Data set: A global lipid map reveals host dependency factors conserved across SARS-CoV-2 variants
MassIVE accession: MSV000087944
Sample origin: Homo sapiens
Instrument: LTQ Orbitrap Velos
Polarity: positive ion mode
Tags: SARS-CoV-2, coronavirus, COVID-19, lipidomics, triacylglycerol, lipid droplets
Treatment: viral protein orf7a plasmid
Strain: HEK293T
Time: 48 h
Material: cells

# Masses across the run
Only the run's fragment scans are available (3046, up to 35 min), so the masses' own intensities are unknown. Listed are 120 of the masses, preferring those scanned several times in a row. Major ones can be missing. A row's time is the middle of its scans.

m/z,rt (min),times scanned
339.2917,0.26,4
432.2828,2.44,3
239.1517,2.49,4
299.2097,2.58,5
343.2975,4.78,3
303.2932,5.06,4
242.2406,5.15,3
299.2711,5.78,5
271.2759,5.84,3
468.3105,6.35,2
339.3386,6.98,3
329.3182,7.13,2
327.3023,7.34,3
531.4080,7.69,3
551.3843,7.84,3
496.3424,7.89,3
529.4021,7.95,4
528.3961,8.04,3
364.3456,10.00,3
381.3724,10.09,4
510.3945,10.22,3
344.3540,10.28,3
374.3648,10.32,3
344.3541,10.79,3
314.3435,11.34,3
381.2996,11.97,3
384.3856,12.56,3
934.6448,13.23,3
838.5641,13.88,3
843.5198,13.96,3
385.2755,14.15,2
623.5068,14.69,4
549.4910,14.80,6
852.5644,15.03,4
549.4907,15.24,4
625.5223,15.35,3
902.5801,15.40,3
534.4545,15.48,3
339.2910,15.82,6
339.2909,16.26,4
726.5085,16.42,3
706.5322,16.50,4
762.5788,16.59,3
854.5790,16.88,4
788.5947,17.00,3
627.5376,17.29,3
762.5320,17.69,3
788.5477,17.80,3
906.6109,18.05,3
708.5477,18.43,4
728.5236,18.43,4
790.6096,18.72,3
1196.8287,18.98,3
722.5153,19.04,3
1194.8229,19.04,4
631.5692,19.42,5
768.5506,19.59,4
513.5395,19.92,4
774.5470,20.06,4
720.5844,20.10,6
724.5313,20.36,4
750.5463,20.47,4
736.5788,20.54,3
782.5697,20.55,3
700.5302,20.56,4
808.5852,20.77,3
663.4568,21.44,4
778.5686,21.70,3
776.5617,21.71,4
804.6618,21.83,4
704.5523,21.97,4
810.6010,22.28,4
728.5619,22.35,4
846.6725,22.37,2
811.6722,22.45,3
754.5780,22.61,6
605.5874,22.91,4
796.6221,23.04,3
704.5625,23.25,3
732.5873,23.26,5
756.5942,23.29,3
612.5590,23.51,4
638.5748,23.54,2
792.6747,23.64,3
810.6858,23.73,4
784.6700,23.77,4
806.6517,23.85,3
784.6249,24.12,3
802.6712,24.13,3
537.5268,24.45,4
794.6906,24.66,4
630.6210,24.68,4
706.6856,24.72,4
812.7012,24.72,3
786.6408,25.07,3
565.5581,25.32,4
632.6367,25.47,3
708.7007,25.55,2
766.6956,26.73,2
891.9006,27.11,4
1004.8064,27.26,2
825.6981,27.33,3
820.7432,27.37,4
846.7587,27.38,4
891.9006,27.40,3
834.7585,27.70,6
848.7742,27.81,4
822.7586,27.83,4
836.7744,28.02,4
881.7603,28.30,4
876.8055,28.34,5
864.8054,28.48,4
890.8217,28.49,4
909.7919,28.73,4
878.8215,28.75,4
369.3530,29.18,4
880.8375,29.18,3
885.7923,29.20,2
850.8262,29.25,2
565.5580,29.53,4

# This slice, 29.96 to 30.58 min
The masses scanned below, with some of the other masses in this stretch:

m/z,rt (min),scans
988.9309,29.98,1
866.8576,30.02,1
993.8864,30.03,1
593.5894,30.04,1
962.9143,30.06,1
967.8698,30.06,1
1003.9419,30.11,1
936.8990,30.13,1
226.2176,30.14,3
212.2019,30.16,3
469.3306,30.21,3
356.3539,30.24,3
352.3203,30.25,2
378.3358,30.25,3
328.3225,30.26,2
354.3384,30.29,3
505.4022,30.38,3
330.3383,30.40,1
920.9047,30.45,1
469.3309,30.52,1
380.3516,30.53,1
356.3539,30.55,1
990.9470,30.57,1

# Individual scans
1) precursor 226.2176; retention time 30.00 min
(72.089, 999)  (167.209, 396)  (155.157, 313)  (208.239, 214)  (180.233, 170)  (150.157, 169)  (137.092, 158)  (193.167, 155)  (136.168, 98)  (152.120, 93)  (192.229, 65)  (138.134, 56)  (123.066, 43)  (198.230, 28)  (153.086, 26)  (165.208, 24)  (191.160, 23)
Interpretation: Ion formula probably C14H28NO+. This scan alone may not settle the call. Some main peaks are unassigned, so the spectrum may be mixed.

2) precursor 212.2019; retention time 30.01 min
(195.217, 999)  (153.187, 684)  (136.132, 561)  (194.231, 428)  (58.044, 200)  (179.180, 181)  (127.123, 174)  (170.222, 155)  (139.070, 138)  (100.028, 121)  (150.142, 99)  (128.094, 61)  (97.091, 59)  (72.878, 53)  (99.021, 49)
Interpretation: Ion formula probably C13H26NO+. Some main peaks are unassigned, so the spectrum may be mixed.

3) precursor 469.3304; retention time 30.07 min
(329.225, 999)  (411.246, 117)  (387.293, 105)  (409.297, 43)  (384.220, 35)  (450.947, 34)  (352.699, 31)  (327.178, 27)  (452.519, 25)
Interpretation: Ion formula probably C28H46NaO4+. This scan alone may not settle the call.

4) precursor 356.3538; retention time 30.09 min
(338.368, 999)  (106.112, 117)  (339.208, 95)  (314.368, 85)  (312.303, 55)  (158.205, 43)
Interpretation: Ion formula probably C22H46NO2+. Some main peaks are unassigned, so the spectrum may be mixed.

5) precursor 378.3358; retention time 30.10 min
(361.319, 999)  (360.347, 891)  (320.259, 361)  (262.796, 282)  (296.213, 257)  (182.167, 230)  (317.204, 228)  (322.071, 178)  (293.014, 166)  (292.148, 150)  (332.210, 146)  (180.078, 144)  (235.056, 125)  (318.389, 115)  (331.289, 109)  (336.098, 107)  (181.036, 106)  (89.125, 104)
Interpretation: Ion formula C22H45NNaO2+; adduct and structure open. This ion alone may not settle the call. Some main peaks are unassigned, so the spectrum may be mixed.

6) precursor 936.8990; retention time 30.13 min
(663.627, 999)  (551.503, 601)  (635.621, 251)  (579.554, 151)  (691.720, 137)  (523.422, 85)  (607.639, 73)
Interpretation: Ion formula C59H118NO6+; adduct and structure open.

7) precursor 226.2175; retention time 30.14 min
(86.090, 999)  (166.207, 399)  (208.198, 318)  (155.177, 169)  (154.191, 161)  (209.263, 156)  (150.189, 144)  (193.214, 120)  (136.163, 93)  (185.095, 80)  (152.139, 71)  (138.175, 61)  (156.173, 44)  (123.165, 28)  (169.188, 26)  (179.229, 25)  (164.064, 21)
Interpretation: Ion formula probably C14H28NO+. This scan alone may not settle the call. Some main peaks are unassigned, so the spectrum may be mixed.

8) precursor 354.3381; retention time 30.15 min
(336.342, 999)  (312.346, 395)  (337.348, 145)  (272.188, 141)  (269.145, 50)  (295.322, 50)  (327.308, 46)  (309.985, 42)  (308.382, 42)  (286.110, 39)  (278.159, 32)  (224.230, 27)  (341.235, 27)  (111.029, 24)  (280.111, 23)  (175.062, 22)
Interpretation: Ion formula probably C22H44NO2+. Some main peaks are unassigned, so the spectrum may be mixed.

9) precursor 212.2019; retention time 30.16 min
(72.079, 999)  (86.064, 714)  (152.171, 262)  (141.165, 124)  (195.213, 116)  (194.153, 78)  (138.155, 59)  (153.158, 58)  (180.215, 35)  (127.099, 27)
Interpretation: Ion formula probably C13H26NO+. This scan alone may not settle the call. Some main peaks are unassigned, so the spectrum may be mixed.

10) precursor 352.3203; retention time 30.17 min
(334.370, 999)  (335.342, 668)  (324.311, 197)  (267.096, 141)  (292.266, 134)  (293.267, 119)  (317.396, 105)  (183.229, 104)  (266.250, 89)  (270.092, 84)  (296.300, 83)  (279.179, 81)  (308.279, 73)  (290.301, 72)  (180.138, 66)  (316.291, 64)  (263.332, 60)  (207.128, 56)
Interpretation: Ion formula probably C20H43NNaO2+. This ion alone may not settle the call. Some main peaks are unassigned, so the spectrum may be mixed.

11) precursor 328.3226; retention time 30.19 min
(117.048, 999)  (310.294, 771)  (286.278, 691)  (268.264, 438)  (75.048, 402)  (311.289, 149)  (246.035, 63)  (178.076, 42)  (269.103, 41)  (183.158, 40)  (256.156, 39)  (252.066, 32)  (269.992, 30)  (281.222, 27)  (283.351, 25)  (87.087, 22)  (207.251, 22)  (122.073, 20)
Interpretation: Ion formula probably C20H42NO2+. Some main peaks are unassigned, so the spectrum may be mixed.

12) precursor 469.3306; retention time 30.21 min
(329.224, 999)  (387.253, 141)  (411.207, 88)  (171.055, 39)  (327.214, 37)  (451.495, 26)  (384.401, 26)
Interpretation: Ion formula probably C28H46NaO4+. This scan alone may not settle the call.

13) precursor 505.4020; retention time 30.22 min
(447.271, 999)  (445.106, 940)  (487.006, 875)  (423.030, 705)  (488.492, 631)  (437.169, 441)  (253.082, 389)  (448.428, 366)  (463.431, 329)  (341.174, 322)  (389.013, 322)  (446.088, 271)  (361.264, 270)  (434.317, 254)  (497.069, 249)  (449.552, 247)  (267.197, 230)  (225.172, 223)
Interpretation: Ion formula probably C30H53N2O4+. This scan alone may not settle the call. Some main peaks are unassigned, so the spectrum may be mixed.

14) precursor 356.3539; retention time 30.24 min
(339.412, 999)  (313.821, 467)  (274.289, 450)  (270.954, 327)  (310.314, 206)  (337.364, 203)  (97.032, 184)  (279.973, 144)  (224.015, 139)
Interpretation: Ion formula probably C22H46NO2+.

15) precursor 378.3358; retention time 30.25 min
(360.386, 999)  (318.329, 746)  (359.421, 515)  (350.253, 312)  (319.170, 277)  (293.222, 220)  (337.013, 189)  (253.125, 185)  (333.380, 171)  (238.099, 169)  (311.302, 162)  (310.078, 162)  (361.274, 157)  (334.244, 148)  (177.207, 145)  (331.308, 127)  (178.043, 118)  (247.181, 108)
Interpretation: Ion formula C22H45NNaO2+; adduct and structure open. This ion alone may not settle the call. Some main peaks are unassigned, so the spectrum may be mixed.

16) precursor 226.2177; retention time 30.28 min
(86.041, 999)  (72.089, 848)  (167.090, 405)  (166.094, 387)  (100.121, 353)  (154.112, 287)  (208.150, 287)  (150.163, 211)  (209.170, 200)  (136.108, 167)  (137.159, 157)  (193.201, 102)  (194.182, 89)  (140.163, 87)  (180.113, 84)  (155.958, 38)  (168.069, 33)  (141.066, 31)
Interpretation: Ion formula probably C14H28NO+. This scan alone may not settle the call. Some main peaks are unassigned, so the spectrum may be mixed.

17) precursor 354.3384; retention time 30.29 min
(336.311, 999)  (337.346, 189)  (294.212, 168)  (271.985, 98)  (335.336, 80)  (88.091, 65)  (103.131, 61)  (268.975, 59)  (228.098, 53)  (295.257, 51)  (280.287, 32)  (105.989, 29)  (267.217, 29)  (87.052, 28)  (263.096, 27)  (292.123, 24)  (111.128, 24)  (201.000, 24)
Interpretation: Ion formula probably C22H44NO2+. Some main peaks are unassigned, so the spectrum may be mixed.

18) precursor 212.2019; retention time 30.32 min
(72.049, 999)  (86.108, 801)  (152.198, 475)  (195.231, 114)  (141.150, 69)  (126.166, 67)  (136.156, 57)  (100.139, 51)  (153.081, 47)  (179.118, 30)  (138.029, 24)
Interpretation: Ion formula C13H26NO+; adduct and structure open. Some main peaks are unassigned, so the spectrum may be mixed.

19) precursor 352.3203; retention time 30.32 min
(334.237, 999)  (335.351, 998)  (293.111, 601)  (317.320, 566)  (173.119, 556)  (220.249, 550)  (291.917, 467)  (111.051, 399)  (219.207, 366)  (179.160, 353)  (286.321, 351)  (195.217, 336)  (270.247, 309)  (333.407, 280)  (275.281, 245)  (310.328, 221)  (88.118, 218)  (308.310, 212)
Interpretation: Ion formula probably C20H43NNaO2+. This ion alone may not settle the call. Some main peaks are unassigned, so the spectrum may be mixed.

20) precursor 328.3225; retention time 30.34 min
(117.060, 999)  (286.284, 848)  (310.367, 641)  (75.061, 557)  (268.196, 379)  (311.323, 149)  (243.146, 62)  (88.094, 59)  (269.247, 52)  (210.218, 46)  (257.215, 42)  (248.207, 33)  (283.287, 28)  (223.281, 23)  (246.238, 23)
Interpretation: Ion formula probably C20H42NO2+. Some main peaks are unassigned, so the spectrum may be mixed.

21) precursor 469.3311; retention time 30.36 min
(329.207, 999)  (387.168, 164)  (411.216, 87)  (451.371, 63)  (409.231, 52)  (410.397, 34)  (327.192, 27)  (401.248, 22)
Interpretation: Ion formula probably C28H46NaO4+. This scan alone may not settle the call.

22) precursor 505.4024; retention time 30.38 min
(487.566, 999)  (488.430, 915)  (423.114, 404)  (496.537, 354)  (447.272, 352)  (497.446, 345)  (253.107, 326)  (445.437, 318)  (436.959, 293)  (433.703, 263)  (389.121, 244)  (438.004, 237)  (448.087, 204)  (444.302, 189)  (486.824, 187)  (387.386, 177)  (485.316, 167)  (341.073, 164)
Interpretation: Ion formula probably C30H53N2O4+. This scan alone may not settle the call. Some main peaks are unassigned, so the spectrum may be mixed.

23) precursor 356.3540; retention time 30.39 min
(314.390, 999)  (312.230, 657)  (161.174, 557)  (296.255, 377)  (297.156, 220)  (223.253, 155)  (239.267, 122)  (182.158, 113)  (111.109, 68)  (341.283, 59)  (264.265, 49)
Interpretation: Ion formula probably C22H46NO2+.

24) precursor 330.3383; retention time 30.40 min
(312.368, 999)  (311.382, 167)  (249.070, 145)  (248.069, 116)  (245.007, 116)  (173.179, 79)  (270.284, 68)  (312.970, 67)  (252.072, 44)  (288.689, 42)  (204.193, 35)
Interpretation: Ion formula probably C20H44NO2+. Some main peaks are unassigned, so the spectrum may be mixed.

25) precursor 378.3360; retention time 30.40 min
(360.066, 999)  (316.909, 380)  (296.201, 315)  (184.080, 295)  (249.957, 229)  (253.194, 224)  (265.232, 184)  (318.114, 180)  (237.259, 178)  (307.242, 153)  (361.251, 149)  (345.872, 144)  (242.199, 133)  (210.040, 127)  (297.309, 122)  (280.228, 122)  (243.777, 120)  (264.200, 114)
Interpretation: Ion formula probably C22H45NNaO2+. This ion alone may not settle the call. Some main peaks are unassigned, so the spectrum may be mixed.

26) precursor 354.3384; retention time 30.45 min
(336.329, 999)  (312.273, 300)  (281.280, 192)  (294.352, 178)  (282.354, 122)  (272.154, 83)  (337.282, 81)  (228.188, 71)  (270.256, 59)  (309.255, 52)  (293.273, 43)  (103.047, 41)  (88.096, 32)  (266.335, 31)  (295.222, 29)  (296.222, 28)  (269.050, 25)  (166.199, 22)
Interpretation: Ion C22H44NO2+, likely [M+H]+ of C22H43NO2; structure open. Confidence 0.73.
Peak formulas, by exact mass:
336.329 C22H42NO+ loss of H2O

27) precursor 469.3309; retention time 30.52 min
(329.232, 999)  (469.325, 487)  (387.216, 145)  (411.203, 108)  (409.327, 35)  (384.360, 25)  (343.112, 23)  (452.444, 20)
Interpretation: Ion formula probably C28H46NaO4+. This scan alone may not settle the call. Some main peaks are unassigned, so the spectrum may be mixed.

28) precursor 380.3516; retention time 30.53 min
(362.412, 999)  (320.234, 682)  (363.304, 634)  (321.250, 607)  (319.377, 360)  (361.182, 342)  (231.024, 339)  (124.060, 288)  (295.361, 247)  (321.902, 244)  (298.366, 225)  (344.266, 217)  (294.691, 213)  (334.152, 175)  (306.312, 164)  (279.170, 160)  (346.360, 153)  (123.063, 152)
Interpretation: Ion formula probably C22H47NNaO2+. This ion alone may not settle the call. Some main peaks are unassigned, so the spectrum may be mixed.

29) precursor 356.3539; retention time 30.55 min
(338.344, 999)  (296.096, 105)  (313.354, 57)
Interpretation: Ion C22H46NO2+, likely [M+H]+ of C22H45NO2; structure open. Confidence 0.80.
Peak formulas, by exact mass:
338.344 C22H44NO+ loss of H2O

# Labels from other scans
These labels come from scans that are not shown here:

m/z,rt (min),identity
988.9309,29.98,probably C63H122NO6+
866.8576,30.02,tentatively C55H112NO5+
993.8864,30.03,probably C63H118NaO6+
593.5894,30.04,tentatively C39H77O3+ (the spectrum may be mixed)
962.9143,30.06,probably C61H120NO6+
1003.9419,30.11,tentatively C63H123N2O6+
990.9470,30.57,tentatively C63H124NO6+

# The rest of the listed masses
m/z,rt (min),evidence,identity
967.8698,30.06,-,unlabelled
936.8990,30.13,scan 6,probably C59H118NO6+
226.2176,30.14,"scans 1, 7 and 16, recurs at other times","tentatively C14H28NO+ (the spectrum may be mixed) (perhaps background, or a peak's tail)"
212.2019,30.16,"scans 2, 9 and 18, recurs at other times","tentatively C13H26NO+ (the spectrum may be mixed) (perhaps background, or a peak's tail)"
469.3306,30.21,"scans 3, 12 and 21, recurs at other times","tentatively C28H46NaO4+ (perhaps background, or a peak's tail)"
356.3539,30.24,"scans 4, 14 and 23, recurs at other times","tentatively C22H46NO2+ (the spectrum may be mixed) (perhaps background, or a peak's tail)"
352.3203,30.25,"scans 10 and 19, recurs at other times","tentatively C20H43NNaO2+ (the spectrum may be mixed) (perhaps background, or a peak's tail)"
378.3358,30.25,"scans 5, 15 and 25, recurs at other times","probably C22H45NNaO2+ (the spectrum may be mixed) (perhaps background, or a peak's tail)"
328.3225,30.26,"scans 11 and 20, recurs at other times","tentatively C20H42NO2+ (the spectrum may be mixed) (perhaps background, or a peak's tail)"
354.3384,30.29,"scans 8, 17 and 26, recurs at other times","probably C22H43NO2 [M+H]+ (perhaps background, or a peak's tail)"
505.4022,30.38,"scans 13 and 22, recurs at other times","tentatively C30H53N2O4+ (the spectrum may be mixed) (perhaps background, or a peak's tail)"
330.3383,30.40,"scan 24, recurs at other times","tentatively C20H44NO2+ (the spectrum may be mixed) (perhaps background, or a peak's tail)"
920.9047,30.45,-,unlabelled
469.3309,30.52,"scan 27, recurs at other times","tentatively C28H46NaO4+ (the spectrum may be mixed) (perhaps background, or a peak's tail)"
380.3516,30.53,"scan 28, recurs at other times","tentatively C22H47NNaO2+ (the spectrum may be mixed) (perhaps background, or a peak's tail)"
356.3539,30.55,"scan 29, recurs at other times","probably C22H45NO2 [M+H]+ (perhaps background, or a peak's tail)"